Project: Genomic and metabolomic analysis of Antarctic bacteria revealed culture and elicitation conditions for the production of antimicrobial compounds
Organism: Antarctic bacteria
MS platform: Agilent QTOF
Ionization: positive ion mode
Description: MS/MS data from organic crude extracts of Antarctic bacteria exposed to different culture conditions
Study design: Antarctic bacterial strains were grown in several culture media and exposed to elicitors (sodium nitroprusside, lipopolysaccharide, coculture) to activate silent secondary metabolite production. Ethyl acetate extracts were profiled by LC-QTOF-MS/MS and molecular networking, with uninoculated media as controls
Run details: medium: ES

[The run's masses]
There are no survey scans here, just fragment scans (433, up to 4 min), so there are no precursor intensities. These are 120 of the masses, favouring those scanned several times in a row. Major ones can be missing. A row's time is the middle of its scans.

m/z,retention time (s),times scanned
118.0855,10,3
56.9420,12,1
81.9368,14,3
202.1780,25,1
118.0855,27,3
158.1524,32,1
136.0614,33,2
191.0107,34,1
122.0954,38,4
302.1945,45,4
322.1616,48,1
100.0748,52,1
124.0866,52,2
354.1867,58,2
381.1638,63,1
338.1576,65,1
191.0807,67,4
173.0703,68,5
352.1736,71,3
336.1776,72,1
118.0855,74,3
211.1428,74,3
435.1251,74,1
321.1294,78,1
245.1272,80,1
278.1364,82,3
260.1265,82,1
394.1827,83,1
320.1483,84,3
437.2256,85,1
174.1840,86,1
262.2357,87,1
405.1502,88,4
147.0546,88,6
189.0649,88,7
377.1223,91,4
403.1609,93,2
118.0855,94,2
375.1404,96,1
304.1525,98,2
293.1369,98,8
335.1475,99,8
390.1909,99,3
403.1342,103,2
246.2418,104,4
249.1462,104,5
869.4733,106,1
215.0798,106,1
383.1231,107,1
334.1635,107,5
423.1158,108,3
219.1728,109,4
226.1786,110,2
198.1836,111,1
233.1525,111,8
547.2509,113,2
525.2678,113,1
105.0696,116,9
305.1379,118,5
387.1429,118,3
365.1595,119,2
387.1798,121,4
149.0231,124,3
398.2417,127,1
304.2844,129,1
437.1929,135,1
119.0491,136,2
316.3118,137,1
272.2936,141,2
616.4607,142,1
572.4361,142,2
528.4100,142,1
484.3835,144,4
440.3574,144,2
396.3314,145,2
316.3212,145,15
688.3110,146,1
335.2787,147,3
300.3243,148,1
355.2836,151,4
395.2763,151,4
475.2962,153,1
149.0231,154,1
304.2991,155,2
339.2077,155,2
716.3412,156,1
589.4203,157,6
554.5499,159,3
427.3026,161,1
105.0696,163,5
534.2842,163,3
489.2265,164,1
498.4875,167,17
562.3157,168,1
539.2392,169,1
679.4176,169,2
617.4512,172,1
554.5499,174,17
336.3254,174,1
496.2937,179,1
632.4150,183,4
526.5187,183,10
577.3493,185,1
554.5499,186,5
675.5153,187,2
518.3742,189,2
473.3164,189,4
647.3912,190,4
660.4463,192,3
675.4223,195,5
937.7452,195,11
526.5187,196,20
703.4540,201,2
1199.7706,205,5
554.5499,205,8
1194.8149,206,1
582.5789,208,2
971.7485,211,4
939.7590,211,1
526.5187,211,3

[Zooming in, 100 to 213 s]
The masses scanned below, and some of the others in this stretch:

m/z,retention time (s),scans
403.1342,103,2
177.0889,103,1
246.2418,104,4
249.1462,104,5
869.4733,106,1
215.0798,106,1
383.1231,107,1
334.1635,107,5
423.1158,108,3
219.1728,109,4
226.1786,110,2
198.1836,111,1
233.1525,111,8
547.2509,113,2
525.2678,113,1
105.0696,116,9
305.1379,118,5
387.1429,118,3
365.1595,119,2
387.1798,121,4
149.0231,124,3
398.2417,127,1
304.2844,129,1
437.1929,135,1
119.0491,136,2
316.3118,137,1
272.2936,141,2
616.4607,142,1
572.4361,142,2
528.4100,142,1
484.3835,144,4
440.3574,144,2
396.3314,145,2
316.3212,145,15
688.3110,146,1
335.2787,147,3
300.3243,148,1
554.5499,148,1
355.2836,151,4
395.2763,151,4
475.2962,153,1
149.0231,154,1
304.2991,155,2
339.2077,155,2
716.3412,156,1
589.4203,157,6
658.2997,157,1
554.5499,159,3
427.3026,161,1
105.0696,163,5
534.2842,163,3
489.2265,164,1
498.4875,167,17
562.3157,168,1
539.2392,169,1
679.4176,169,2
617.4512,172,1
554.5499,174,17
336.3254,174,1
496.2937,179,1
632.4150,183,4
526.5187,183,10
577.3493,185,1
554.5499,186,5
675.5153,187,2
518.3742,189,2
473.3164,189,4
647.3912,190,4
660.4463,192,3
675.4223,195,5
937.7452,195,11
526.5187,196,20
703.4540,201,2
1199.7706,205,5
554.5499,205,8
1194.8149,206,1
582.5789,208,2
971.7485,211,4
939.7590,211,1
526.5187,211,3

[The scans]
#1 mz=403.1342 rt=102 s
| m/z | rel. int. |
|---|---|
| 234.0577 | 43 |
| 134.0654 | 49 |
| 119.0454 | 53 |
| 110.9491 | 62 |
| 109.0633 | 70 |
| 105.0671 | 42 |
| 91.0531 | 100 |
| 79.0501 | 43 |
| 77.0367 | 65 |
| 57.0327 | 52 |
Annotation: Ion formula probably C19H24NaO8+. This scan alone may not settle the call. Confidence 0.79.
Peaks:
57.0327: C3H5O+
119.0454: C6H8NaO+

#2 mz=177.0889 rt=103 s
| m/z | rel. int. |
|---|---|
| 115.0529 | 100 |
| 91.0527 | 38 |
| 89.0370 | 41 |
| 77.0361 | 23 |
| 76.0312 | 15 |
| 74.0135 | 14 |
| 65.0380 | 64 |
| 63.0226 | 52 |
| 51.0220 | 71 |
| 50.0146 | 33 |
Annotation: The ion is C11H13O2+. Confidence 0.93.
Peaks:
51.0220: C4H3+
63.0226: C5H3+
65.0380: C5H5+
89.0370: C7H5+ loss of C4H8O2
91.0527: C7H7+ loss of C4H6O2
115.0529: C9H7+ loss of C2H6O2

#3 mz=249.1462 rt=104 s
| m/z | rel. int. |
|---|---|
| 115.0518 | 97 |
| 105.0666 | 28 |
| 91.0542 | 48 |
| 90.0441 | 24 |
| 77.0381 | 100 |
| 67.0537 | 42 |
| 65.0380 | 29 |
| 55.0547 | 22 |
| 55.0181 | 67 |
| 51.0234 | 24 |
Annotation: Ion formula probably C15H21O3+. Confidence 0.84.
Peaks:
51.0234: C4H3+
55.0181: C3H3O+
55.0547: C4H7+
65.0380: C5H5+
67.0537: C5H7+
77.0381: C6H5+
91.0542: C7H7+
Possible structures for C15H20O3 [M+H]+ (probability):
methyl 2-dodec-11-en-2,4-diynoxyacetate, C=CCCCCCC#CC#CCOCC(=O)OC 0.18
dodec-11-en-2,4-diynyl 2-methoxyacetate, C=CCCCCCC#CC#CCOC(=O)COC 0.08
none of these 0.74

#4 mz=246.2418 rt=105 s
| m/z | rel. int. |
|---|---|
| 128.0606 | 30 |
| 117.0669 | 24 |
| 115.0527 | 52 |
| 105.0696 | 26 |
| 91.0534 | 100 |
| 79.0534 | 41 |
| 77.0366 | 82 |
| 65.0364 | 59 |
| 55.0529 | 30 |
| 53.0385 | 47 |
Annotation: Ion formula probably C14H32NO2+. This scan alone may not settle the call.

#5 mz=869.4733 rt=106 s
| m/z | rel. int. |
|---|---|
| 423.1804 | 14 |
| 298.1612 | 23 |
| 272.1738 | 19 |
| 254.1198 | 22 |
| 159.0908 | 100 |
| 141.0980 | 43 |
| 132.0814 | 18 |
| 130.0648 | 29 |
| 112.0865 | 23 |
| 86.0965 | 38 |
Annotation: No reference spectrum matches. Formula: undetermined. Fragments with one fitting formula: 130.0648 C9H8N+, 86.0965 C5H12N+. Possible markers: 130.0648 (indole methylene), 86.0965 (leucine or isoleucine immonium).

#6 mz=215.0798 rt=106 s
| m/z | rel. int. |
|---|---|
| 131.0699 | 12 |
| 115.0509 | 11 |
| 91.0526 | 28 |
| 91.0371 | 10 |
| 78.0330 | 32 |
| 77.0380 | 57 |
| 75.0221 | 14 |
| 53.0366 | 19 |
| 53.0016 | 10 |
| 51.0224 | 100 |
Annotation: Ion formula probably C12H11N2O2+. Confidence 0.51.
Peaks:
51.0224: C4H3+
53.0016: C3HO+
77.0380: C6H5+
78.0330: C5H4N+
91.0526: C7H7+
115.0509: C4H7N2O2+

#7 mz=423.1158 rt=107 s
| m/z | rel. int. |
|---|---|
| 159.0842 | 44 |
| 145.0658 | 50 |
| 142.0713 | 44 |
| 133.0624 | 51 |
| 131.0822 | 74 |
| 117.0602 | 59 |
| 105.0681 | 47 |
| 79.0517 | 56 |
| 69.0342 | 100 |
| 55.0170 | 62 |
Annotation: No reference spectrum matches. Formula: undetermined. Fragments with one fitting formula: 55.0170 C3H3O+.

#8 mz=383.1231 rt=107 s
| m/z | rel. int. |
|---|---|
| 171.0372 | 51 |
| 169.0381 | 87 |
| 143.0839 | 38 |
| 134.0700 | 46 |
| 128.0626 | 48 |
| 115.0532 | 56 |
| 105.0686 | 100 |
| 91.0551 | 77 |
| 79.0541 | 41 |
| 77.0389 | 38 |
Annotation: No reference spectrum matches. Formula: undetermined. Fragments with one fitting formula: 79.0541 C6H7+, 77.0389 C6H5+.

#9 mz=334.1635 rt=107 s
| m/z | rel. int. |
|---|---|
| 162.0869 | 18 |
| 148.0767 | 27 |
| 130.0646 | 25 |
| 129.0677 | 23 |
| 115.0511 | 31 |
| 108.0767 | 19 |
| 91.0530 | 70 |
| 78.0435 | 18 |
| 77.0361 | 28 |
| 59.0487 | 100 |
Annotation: Ion formula probably C18H24NO5+. Confidence 0.60.
Peaks:
59.0487: C3H7O+
91.0530: C7H7+
130.0646: C9H8N+
148.0767: C9H10NO+

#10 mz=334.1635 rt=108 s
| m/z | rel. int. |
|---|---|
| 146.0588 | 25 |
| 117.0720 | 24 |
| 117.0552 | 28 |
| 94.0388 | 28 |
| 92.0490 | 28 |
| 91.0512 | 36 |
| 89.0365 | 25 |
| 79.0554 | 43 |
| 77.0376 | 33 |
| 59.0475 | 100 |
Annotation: Likely formula C18H23NO5 ([M+H]+, ion C18H24NO5+). Confidence 0.73.
Peaks:
59.0475: C3H7O+
77.0376: C6H5+
79.0554: C6H7+
92.0490: C6H6N+
117.0552: C5H9O3+
146.0588: C9H8NO+
Possible structures for C18H23NO5 [M+H]+ (probability):
Seneciphylline, C=C1CC(=CC)C(=O)OC2CCN3CC=C(COC(=O)C1(C)O)C23 0.25
O=C(O)CON=C1CC2C1CC(CCC(O)c1ccccc1)C2O 0.04
O=C(O)CON=C1CC2C1CC(O)C2CCC(O)c1ccccc1 0.03
none of these 0.68

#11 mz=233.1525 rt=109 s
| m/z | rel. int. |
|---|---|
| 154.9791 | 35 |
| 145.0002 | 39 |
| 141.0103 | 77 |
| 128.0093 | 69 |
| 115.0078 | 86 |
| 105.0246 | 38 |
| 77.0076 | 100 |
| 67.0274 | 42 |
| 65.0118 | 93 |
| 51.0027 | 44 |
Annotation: Ion formula probably C15H21O2+. This scan alone may not settle the call. Much of the strong signal is not assigned to this ion.

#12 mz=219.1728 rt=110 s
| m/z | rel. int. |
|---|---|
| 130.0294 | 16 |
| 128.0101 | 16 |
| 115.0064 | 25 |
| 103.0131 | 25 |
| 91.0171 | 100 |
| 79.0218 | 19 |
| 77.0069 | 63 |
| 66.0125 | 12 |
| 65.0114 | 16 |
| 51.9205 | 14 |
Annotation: The ion is C15H23O+. This scan alone may not settle the call. Much of the strong signal is not assigned to this ion.

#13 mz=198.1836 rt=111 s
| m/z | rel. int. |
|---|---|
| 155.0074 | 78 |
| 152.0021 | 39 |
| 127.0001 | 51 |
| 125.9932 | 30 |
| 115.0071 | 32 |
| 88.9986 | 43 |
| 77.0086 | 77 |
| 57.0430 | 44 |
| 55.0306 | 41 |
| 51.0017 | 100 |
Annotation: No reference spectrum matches. Formula: undetermined.

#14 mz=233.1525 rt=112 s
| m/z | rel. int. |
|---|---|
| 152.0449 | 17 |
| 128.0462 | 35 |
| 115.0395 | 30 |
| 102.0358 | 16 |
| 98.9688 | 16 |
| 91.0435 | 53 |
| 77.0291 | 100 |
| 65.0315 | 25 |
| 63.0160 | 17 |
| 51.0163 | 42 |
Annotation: Ion formula probably C15H21O2+. This scan alone may not settle the call. Much of the strong signal is not assigned to this ion.

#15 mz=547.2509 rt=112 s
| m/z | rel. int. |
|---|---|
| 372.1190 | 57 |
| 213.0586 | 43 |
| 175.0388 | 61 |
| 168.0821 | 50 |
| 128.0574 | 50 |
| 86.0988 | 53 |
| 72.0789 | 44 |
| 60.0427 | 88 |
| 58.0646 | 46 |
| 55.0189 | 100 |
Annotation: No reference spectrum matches. Formula: undetermined. Fragments with one fitting formula: 60.0427 C2H6NO+, 58.0646 C3H8N+, 55.0189 C3H3O+.

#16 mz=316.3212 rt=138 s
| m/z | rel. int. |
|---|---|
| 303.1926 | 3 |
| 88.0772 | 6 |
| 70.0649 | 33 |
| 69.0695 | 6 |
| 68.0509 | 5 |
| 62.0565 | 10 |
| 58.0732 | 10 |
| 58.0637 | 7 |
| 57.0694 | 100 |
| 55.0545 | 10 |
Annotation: [M+H]+ of C19H41NO2; a weak lead is 2-[2-hydroxyethyl(pentadecyl)amino]ethanol, CCCCCCCCCCCCCCCN(CCO)CCO or something close to it. Confidence 0.55. Class: Organonitrogen compounds.
Peaks:
55.0545: C4H7+
57.0694: C4H9+
58.0637: C3H8N+
68.0509: C4H6N+
69.0695: C5H9+
70.0649: C4H8N+

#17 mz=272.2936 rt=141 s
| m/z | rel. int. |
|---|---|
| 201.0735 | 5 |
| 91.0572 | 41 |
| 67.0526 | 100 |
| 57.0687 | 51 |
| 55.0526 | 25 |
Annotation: Ion formula probably C17H38NO+. Confidence 0.51.
Peaks:
55.0526: C4H7+
57.0687: C4H9+
67.0526: C5H7+

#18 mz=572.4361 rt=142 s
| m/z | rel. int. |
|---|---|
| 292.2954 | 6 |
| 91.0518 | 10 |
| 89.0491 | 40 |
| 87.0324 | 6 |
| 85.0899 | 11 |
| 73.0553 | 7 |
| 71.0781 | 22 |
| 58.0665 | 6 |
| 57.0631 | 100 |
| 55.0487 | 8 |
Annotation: The ion is C28H62NO10+. This scan alone may not settle the call. Much of the strong signal is not assigned to this ion.

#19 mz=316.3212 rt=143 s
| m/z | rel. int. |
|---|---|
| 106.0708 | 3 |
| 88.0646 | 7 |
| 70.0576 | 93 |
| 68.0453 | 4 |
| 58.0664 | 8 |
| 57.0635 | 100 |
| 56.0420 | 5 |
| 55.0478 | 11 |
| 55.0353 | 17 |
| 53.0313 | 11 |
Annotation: The ion is C19H42NO2+. This scan alone may not settle the call. Much of the strong signal is not assigned to this ion.

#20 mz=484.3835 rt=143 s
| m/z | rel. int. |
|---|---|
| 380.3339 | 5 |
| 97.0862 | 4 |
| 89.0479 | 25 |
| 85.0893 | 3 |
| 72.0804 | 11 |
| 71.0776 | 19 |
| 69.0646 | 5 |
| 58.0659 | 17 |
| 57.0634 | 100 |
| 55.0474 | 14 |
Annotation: Ion formula probably C24H54NO8+. This scan alone may not settle the call. Much of the strong signal is not assigned to this ion.

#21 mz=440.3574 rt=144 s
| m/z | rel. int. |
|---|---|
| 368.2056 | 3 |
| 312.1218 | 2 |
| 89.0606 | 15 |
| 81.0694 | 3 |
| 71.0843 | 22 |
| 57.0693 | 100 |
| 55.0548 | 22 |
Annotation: [M+NH4]+ of C22H46O7; a weak lead is CCCCCCCCCCOCCOCCOCCOCCOCCOCCO or something close to it. Confidence 0.50. Class: Organooxygen compounds.
Peaks:
55.0548: C4H7+
57.0693: C4H9+
71.0843: C5H11+
89.0606: C4H9O2+

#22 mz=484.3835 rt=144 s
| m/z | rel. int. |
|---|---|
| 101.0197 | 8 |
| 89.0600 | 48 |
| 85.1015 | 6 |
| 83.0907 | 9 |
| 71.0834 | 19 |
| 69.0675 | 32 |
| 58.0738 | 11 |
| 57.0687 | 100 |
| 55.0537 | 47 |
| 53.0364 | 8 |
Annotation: [M+NH4]+ of C24H50O8; a weak lead is CCCCCCCCCCOCCOCCOCCOCCOCCOCCOCCO or something close to it. Confidence 0.54. Class: Organooxygen compounds. This scan alone may not settle the call.
Peaks:
55.0537: C4H7+
57.0687: C4H9+
85.1015: C6H13+
89.0600: C4H9O2+

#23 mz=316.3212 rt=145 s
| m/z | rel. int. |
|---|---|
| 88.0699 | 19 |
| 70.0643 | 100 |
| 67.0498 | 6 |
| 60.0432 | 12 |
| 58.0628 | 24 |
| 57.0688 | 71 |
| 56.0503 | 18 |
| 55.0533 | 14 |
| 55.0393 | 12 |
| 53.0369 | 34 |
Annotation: [M+H]+ of C19H41NO2; a weak lead is 2-[2-hydroxyethyl(pentadecyl)amino]ethanol, CCCCCCCCCCCCCCCN(CCO)CCO or something close to it. Confidence 0.52. Class: Organonitrogen compounds.
Peaks:
53.0369: C4H5+
55.0533: C4H7+
56.0503: C3H6N+
57.0688: C4H9+
60.0432: C2H6NO+
70.0643: C4H8N+

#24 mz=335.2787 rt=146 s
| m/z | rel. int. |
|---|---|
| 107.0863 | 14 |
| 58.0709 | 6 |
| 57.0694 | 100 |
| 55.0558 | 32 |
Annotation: Ion formula probably C18H39O5+. Confidence 0.65.
Peaks:
57.0694: C4H9+
107.0863: C8H11+
Possible structures for C18H38O5 [M+H]+ (probability):
2-[2-[2-(2-decoxyethoxy)ethoxy]ethoxy]ethanol, CCCCCCCCCCOCCOCCOCCOCCO 0.15
none of these 0.85

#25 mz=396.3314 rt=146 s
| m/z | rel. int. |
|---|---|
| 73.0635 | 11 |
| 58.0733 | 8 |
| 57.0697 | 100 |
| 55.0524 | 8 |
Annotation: Ion formula probably C20H46NO6+. Confidence 0.54.
Peaks:
55.0524: C4H7+
57.0697: C4H9+
73.0635: C4H9O+
Possible structures for C20H42O6 [M+NH4]+ (probability):
CCCCCCOCCOCCOCCOCCOCCOCCCC 0.06
2-[2-[2-[2-(2-decoxyethoxy)ethoxy]ethoxy]ethoxy]ethanol, CCCCCCCCCCOCCOCCOCCOCCOCCO 0.05
CCCCC(CC)COCCOCCOCCOCCOCCOCC (in silico) 0.05
CCCCCCCCOCCOCCOCCOCCOCCOCC 0.03
none of these 0.81

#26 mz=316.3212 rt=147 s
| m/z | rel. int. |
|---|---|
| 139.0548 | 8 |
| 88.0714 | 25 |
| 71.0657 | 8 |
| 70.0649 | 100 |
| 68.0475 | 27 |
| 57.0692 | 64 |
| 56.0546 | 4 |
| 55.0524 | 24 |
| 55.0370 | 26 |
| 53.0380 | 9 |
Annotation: The ion is C19H42NO2+. Confidence 0.92. Class: Fatty Acyls. This scan alone may not settle the call.
Peaks:
53.0380: C4H5+
57.0692: C4H9+

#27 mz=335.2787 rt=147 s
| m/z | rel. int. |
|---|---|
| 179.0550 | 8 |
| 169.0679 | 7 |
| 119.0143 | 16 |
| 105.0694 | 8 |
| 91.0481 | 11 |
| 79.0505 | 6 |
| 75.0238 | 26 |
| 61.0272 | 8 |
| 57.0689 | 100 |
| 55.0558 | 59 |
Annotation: Likely formula C18H38O5 ([M+H]+, ion C18H39O5+). Confidence 0.92. Class: Organooxygen compounds. This scan alone may not settle the call.
Peaks:
57.0689: C4H9+
61.0272: C2H5O2+
105.0694: C8H9+
Possible structures for C18H38O5 [M+H]+ (probability):
2-[2-[2-(2-decoxyethoxy)ethoxy]ethoxy]ethanol, CCCCCCCCCCOCCOCCOCCOCCO 0.42
2-[2-[2-[2-(3-methylnonoxy)ethoxy]ethoxy]ethoxy]ethanol, CCCCCCC(C)CCOCCOCCOCCOCCO 0.05
none of these 0.53

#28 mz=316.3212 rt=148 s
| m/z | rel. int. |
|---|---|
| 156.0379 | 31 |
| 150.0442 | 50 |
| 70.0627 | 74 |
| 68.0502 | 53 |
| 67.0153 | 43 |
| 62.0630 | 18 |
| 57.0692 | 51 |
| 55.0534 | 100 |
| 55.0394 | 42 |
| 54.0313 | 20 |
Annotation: Ion formula probably C19H42NO2+. Much of the strong signal is not assigned to this ion.

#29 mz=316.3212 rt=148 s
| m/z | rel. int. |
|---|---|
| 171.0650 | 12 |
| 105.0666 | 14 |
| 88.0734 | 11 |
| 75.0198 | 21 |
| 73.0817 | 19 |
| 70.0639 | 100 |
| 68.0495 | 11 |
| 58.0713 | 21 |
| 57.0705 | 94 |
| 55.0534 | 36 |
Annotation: The ion is C19H42NO2+. Confidence 0.92. Class: Fatty Acyls. This scan alone may not settle the call.
Peaks:
55.0534: C4H7+
57.0705: C4H9+

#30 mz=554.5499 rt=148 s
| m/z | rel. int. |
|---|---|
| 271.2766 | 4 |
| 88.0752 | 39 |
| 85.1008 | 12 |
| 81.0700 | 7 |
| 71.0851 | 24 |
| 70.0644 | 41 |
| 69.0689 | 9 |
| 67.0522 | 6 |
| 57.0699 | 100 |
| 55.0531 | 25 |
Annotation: Ion formula probably C35H72NO3+. Confidence 0.88.
Peaks:
55.0531: C4H7+
57.0699: C4H9+
69.0689: C5H9+
71.0851: C5H11+
81.0700: C6H9+
85.1008: C6H13+

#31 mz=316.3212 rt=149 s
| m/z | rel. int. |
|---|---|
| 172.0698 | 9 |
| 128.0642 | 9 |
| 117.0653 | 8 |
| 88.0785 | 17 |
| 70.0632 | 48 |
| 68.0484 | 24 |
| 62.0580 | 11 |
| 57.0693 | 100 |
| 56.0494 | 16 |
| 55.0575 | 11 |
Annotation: The ion is C19H42NO2+. Confidence 0.92. Class: Fatty Acyls. This scan alone may not settle the call.
Peaks:
57.0693: C4H9+

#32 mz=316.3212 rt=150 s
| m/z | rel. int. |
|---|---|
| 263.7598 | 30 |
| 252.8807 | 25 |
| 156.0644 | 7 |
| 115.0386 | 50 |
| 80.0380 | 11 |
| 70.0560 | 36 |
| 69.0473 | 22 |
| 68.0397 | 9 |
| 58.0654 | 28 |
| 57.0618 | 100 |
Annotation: The ion is C19H42NO2+. This scan alone may not settle the call. Much of the strong signal is not assigned to this ion.

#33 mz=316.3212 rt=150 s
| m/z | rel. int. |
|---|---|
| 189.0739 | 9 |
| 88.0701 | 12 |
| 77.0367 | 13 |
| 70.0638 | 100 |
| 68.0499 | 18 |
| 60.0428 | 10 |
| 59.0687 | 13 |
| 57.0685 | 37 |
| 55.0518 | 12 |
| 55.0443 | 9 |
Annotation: [M+H]+ of C19H41NO2; a weak lead is 2-[2-hydroxyethyl(pentadecyl)amino]ethanol, CCCCCCCCCCCCCCCN(CCO)CCO or something close to it. Confidence 0.53. Class: Organonitrogen compounds.
Peaks:
57.0685: C4H9+
60.0428: C2H6NO+
68.0499: C4H6N+
70.0638: C4H8N+

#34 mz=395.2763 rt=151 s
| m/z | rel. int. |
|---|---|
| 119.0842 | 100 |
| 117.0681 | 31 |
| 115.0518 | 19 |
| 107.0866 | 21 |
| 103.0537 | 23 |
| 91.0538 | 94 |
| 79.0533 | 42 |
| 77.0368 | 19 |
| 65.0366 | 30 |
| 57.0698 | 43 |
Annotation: Ion formula probably C23H39O5+. This scan alone may not settle the call. Confidence 0.77.
Peaks:
57.0698: C4H9+
77.0368: C6H5+
79.0533: C6H7+
91.0538: C7H7+
103.0537: C8H7+
107.0866: C8H11+
117.0681: C9H9+
119.0842: C9H11+
Possible structures for C23H38O5 [M+H]+ (probability):
Gemeprost, CCCCC(C)(C)C(O)C=CC1C(O)CC(=O)C1CCCCC=CC(=O)OC 0.26
none of these 0.74

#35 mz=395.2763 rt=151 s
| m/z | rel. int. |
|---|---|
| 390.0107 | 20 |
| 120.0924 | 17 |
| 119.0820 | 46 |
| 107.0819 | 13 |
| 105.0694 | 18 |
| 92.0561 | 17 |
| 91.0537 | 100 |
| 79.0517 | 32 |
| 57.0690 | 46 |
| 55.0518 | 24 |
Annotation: Likely formula C23H38O5 ([M+H]+, ion C23H39O5+). This scan alone may not settle the call. Confidence 0.71.
Peaks:
57.0690: C4H9+
91.0537: C7H7+
105.0694: C8H9+
Possible structures for C23H38O5 [M+H]+ (probability):
Gemeprost, CCCCC(C)(C)C(O)C=CC1C(O)CC(=O)C1CCCCC=CC(=O)OC 0.18
none of these 0.82

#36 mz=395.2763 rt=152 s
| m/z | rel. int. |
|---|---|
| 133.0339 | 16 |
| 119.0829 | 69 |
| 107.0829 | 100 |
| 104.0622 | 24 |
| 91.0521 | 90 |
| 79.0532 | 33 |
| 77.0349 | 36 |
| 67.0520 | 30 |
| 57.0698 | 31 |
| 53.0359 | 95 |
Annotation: Ion formula probably C23H39O5+. This scan alone may not settle the call. Much of the strong signal is not assigned to this ion.

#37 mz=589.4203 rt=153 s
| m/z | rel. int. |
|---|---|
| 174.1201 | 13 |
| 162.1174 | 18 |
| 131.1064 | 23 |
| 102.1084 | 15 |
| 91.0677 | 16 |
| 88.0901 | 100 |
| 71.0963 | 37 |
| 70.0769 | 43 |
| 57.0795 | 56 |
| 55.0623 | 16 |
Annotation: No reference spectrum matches. Formula: undetermined.

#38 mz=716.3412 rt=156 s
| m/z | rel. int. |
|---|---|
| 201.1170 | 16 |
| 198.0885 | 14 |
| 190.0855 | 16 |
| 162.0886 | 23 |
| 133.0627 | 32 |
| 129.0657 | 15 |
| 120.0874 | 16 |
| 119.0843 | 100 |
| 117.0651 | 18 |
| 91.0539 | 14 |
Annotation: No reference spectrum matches. Formula: undetermined.

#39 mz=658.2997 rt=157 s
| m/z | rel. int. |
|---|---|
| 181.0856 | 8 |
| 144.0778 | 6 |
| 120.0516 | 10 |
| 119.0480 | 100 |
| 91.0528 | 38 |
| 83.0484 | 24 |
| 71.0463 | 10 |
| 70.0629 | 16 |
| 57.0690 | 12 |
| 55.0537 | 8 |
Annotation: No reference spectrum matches. Formula: undetermined. Fragments with one fitting formula: 57.0690 C4H9+, 55.0537 C4H7+.

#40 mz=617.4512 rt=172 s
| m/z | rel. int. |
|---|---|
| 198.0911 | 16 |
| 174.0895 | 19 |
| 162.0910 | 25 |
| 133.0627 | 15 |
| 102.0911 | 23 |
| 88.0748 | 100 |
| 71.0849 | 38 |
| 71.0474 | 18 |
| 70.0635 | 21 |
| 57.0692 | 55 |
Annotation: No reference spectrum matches. Formula: undetermined. Fragments with one fitting formula: 88.0748 C4H10NO+, 71.0849 C5H11+, 70.0635 C4H8N+, 57.0692 C4H9+. Possible markers: 70.0635 (proline immonium).

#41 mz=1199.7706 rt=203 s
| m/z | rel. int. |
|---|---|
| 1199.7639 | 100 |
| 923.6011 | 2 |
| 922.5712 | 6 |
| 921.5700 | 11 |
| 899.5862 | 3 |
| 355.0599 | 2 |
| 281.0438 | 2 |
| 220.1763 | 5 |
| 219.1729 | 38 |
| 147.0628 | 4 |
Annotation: Likely Antioxidant 1010, CC(C)(C)c1cc(CCC(=O)OCC(COC(=O)CCc2cc(C(C)(C)C)c(O)c(C(C)(C)C)c2)(COC(=O)CCc2cc(C(C)(C)C)c(O)c(C(C)(C)C)c2)COC(=O)CCc2cc(C(C)(C)C)c(O)c(C(C)(C)C)c2)cc(C(C)(C)C)c1O (C73H108O12, [M+Na]+). Confidence 0.88. Class: Carboxylic acids and derivatives.
Possible structures for C73H108O12 [M+Na]+ (probability):
Antioxidant 1010, CC(C)(C)c1cc(CCC(=O)OCC(COC(=O)CCc2cc(C(C)(C)C)c(O)c(C(C)(C)C)c2)(COC(=O)CCc2cc(C(C)(C)C)c(O)c(C(C)(C)C)c2)COC(=O)CCc2cc(C(C)(C)C)c(O)c(C(C)(C)C)c2)cc(C(C)(C)C)c1O 0.88
none of these 0.12

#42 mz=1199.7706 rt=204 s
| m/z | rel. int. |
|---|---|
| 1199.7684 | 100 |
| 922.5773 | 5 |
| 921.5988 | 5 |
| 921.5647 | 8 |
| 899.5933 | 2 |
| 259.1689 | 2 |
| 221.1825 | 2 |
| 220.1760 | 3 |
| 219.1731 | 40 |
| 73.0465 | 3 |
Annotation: Likely Antioxidant 1010, CC(C)(C)c1cc(CCC(=O)OCC(COC(=O)CCc2cc(C(C)(C)C)c(O)c(C(C)(C)C)c2)(COC(=O)CCc2cc(C(C)(C)C)c(O)c(C(C)(C)C)c2)COC(=O)CCc2cc(C(C)(C)C)c(O)c(C(C)(C)C)c2)cc(C(C)(C)C)c1O (C73H108O12, [M+Na]+). Confidence 0.87.
Peaks:
259.1689: C17H23O2+
1199.7684: precursor
Possible structures for C73H108O12 [M+Na]+ (probability):
Antioxidant 1010, CC(C)(C)c1cc(CCC(=O)OCC(COC(=O)CCc2cc(C(C)(C)C)c(O)c(C(C)(C)C)c2)(COC(=O)CCc2cc(C(C)(C)C)c(O)c(C(C)(C)C)c2)COC(=O)CCc2cc(C(C)(C)C)c(O)c(C(C)(C)C)c2)cc(C(C)(C)C)c1O 0.87
none of these 0.13

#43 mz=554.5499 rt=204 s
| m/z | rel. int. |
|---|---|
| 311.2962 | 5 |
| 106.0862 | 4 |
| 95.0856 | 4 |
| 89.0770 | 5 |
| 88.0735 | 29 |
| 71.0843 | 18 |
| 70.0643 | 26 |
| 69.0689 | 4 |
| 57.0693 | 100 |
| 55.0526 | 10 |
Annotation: Ion formula probably C35H72NO3+. Confidence 0.88.
Peaks:
55.0526: C4H7+
57.0693: C4H9+
69.0689: C5H9+
71.0843: C5H11+
95.0856: C7H11+
311.2962: C20H39O2+

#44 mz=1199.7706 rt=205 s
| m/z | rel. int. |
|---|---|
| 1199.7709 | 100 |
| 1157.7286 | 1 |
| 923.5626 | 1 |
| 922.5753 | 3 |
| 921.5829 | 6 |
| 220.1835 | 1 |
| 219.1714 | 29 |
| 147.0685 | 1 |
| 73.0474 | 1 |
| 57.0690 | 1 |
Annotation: Likely Antioxidant 1010, CC(C)(C)c1cc(CCC(=O)OCC(COC(=O)CCc2cc(C(C)(C)C)c(O)c(C(C)(C)C)c2)(COC(=O)CCc2cc(C(C)(C)C)c(O)c(C(C)(C)C)c2)COC(=O)CCc2cc(C(C)(C)C)c(O)c(C(C)(C)C)c2)cc(C(C)(C)C)c1O (C73H108O12, [M+Na]+). Confidence 0.90.
Possible structures for C73H108O12 [M+Na]+ (probability):
Antioxidant 1010, CC(C)(C)c1cc(CCC(=O)OCC(COC(=O)CCc2cc(C(C)(C)C)c(O)c(C(C)(C)C)c2)(COC(=O)CCc2cc(C(C)(C)C)c(O)c(C(C)(C)C)c2)COC(=O)CCc2cc(C(C)(C)C)c(O)c(C(C)(C)C)c2)cc(C(C)(C)C)c1O 0.90
none of these 0.10

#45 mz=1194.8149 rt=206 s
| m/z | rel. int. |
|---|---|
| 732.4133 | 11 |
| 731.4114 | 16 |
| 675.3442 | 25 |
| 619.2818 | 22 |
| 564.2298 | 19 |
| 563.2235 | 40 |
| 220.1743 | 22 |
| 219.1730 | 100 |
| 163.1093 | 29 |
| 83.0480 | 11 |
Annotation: Appears at about the same time as scan 41, and the two masses fit one molecule, C73H108O12, as [M+Na]+ there and [M+NH4]+ here. Likely Antioxidant 1010, CC(C)(C)c1cc(CCC(=O)OCC(COC(=O)CCc2cc(C(C)(C)C)c(O)c(C(C)(C)C)c2)(COC(=O)CCc2cc(C(C)(C)C)c(O)c(C(C)(C)C)c2)COC(=O)CCc2cc(C(C)(C)C)c(O)c(C(C)(C)C)c2)cc(C(C)(C)C)c1O (C73H108O12, [M+NH4]+). Confidence 0.82.
Peaks:
83.0480: C5H7O+
219.1730: C15H23O+ (*Cc1cc(C(C)(C)C)c(O)c(C(C)(C)C)c1)
675.3442: C40H51O9+
731.4114: C44H59O9+
732.4133: C43H58NO9+
Possible structures for C73H108O12 [M+NH4]+ (probability):
Antioxidant 1010, CC(C)(C)c1cc(CCC(=O)OCC(COC(=O)CCc2cc(C(C)(C)C)c(O)c(C(C)(C)C)c2)(COC(=O)CCc2cc(C(C)(C)C)c(O)c(C(C)(C)C)c2)COC(=O)CCc2cc(C(C)(C)C)c(O)c(C(C)(C)C)c2)cc(C(C)(C)C)c1O 0.82
none of these 0.18

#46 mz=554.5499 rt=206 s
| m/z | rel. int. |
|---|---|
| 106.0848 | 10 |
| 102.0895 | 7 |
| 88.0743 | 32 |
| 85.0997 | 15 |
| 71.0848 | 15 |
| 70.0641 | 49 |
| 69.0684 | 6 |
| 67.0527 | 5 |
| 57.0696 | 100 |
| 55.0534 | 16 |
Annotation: Ion formula probably C35H72NO3+. Confidence 0.88.
Peaks:
55.0534: C4H7+
57.0696: C4H9+
67.0527: C5H7+
69.0684: C5H9+
71.0848: C5H11+
85.0997: C6H13+

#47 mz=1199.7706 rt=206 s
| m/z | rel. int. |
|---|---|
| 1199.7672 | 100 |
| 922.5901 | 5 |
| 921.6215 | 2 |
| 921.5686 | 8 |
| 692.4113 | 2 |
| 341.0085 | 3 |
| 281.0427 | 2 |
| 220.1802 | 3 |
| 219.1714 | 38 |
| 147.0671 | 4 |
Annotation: Likely Antioxidant 1010, CC(C)(C)c1cc(CCC(=O)OCC(COC(=O)CCc2cc(C(C)(C)C)c(O)c(C(C)(C)C)c2)(COC(=O)CCc2cc(C(C)(C)C)c(O)c(C(C)(C)C)c2)COC(=O)CCc2cc(C(C)(C)C)c(O)c(C(C)(C)C)c2)cc(C(C)(C)C)c1O (C73H108O12, [M+Na]+). Confidence 0.86. Class: Carboxylic acids and derivatives. This scan alone may not settle the call.
Possible structures for C73H108O12 [M+Na]+ (probability):
Antioxidant 1010, CC(C)(C)c1cc(CCC(=O)OCC(COC(=O)CCc2cc(C(C)(C)C)c(O)c(C(C)(C)C)c2)(COC(=O)CCc2cc(C(C)(C)C)c(O)c(C(C)(C)C)c2)COC(=O)CCc2cc(C(C)(C)C)c(O)c(C(C)(C)C)c2)cc(C(C)(C)C)c1O 0.86
none of these 0.14

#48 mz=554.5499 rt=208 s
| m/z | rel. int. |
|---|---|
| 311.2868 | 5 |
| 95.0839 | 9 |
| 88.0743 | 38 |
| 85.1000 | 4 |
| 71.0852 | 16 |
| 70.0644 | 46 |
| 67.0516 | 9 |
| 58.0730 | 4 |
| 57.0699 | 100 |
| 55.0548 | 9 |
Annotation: Ion formula probably C35H72NO3+. Confidence 0.88.
Peaks:
55.0548: C4H7+
57.0699: C4H9+
71.0852: C5H11+
85.1000: C6H13+
95.0839: C7H11+

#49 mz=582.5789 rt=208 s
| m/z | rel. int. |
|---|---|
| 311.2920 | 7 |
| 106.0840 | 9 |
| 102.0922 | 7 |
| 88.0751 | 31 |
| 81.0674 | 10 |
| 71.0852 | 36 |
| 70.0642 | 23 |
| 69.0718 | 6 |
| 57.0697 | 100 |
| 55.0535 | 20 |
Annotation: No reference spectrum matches. Candidate ion formulas, none certain: C37H76NO3+ 0.77. Top candidate: [M+H]+ of C37H75NO3. If C37H76NO3+: assigned ions: 311.2920 C20H39O2+, 102.0922 C5H12NO+, 88.0751 C4H10NO+, 71.0852 C5H11+, 70.0642 C4H8N+, 57.0697 C4H9+, 55.0535 C4H7+.

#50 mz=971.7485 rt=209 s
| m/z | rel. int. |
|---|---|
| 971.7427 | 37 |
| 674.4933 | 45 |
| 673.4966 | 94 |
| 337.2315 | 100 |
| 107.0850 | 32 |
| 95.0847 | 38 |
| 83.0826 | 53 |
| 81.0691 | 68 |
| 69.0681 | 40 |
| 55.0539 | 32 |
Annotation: Ion formula probably C57H104NaO10+. Confidence 0.65.
Peaks:
55.0539: C4H7+
69.0681: C5H9+
81.0691: C6H9+
95.0847: C7H11+
107.0850: C8H11+
337.2315: C18H34NaO4+
971.7427: precursor

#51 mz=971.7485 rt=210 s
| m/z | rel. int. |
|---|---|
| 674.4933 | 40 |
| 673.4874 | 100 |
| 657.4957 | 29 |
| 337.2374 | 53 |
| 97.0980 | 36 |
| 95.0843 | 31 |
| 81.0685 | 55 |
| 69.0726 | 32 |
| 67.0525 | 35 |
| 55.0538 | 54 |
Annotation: Ion formula probably C57H104NaO10+.
Peaks:
55.0538: C4H7+
337.2374: C20H33O4+

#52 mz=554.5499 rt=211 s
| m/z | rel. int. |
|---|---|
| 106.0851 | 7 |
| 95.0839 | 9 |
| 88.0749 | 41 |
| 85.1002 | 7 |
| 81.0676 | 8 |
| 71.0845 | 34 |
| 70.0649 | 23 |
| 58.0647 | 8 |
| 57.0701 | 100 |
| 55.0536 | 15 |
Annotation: Ion formula probably C35H72NO3+. Confidence 0.88.
Peaks:
55.0536: C4H7+
57.0701: C4H9+
71.0845: C5H11+
85.1002: C6H13+
95.0839: C7H11+

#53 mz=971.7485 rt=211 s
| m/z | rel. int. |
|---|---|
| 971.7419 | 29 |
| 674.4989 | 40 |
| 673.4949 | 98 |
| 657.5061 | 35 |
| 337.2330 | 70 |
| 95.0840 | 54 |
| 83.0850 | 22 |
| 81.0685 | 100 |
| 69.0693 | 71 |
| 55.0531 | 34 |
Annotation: Ion formula probably C57H104NaO10+. Confidence 0.65.
Peaks:
55.0531: C4H7+
69.0693: C5H9+
83.0850: C6H11+
971.7419: precursor

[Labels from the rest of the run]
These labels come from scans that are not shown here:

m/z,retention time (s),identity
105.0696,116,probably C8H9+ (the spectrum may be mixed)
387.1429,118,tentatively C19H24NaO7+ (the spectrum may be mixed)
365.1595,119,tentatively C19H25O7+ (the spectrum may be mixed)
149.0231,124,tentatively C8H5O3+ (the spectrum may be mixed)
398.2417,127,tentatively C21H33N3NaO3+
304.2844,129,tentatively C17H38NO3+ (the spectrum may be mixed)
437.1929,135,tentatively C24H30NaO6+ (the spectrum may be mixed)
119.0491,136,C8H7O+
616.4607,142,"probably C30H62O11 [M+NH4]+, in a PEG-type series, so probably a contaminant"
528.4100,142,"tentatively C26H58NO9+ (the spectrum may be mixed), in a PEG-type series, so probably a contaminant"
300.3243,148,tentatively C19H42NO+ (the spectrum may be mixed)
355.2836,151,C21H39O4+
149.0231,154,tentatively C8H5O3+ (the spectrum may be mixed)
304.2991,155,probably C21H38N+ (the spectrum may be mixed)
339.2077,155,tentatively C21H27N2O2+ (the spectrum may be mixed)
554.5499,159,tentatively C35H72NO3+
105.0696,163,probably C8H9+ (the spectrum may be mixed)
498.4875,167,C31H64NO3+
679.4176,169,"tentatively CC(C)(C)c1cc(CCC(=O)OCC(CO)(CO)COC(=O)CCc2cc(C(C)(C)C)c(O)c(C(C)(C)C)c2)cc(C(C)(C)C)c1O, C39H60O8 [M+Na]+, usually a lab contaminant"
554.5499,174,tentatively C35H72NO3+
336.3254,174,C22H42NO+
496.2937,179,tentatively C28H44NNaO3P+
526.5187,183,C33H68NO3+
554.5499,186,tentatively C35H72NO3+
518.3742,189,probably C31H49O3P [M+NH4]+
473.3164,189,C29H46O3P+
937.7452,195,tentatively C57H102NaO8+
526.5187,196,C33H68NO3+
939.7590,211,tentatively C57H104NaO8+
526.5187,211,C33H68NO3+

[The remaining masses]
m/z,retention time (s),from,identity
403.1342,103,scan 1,tentatively C19H24NaO8+
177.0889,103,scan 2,C11H13O2+
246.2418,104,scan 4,tentatively C14H32NO2+
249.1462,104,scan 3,tentatively C15H21O3+
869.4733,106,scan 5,unlabelled
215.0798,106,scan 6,tentatively C12H11N2O2+
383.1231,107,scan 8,unlabelled
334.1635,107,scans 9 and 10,probably C18H23NO5 [M+H]+
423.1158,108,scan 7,unlabelled
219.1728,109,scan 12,probably C15H23O+ (the spectrum may be mixed)
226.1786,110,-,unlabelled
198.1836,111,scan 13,unlabelled
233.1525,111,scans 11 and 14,tentatively C15H21O2+ (the spectrum may be mixed)
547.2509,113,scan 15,unlabelled
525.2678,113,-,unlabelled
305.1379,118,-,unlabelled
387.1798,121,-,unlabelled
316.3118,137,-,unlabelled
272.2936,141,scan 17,tentatively C17H38NO+
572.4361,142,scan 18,"probably C28H62NO10+ (the spectrum may be mixed), in a PEG-type series, so probably a contaminant"
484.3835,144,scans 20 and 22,"tentatively CCCCCCCCCCOCCOCCOCCOCCOCCOCCOCCO or an isomer, C24H50O8 [M+NH4]+, usually a lab contaminant"
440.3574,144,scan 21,"tentatively CCCCCCCCCCOCCOCCOCCOCCOCCOCCO or an isomer, C22H46O7 [M+NH4]+, usually a lab contaminant"
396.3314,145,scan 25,"tentatively C20H46NO6+, in a PEG-type series, so probably a contaminant"
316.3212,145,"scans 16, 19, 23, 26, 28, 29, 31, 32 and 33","tentatively 2-[2-hydroxyethyl(pentadecyl)amino]ethanol or an isomer, C19H41NO2 [M+H]+, usually a lab contaminant"
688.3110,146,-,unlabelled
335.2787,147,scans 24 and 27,probably C18H38O5 [M+H]+
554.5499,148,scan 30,tentatively C35H72NO3+
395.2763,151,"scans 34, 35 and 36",probably C23H38O5 [M+H]+
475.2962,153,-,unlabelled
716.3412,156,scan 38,unlabelled
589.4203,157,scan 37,unlabelled
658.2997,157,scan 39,unlabelled
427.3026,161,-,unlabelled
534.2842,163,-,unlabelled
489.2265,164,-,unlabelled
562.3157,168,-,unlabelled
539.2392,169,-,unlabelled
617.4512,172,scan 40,unlabelled
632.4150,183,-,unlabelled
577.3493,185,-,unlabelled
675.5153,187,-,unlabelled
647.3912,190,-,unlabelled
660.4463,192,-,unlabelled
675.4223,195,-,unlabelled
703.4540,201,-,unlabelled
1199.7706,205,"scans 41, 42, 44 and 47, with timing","probably [M+Na]+ of the molecule that gives 1194.8149 (likely Antioxidant 1010), usually a lab contaminant"
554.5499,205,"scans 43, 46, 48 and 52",tentatively C35H72NO3+
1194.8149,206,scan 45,"likely Antioxidant 1010, C73H108O12 [M+NH4]+, usually a lab contaminant"
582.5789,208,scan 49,unlabelled
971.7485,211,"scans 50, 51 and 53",tentatively C57H104NaO10+

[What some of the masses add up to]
- At 206 s, 2 masses probably come from one molecule, likely Antioxidant 1010 (C73H108O12), usually a lab contaminant: 1194.8149 [M+NH4]+ and 1199.7706 [M+Na]+.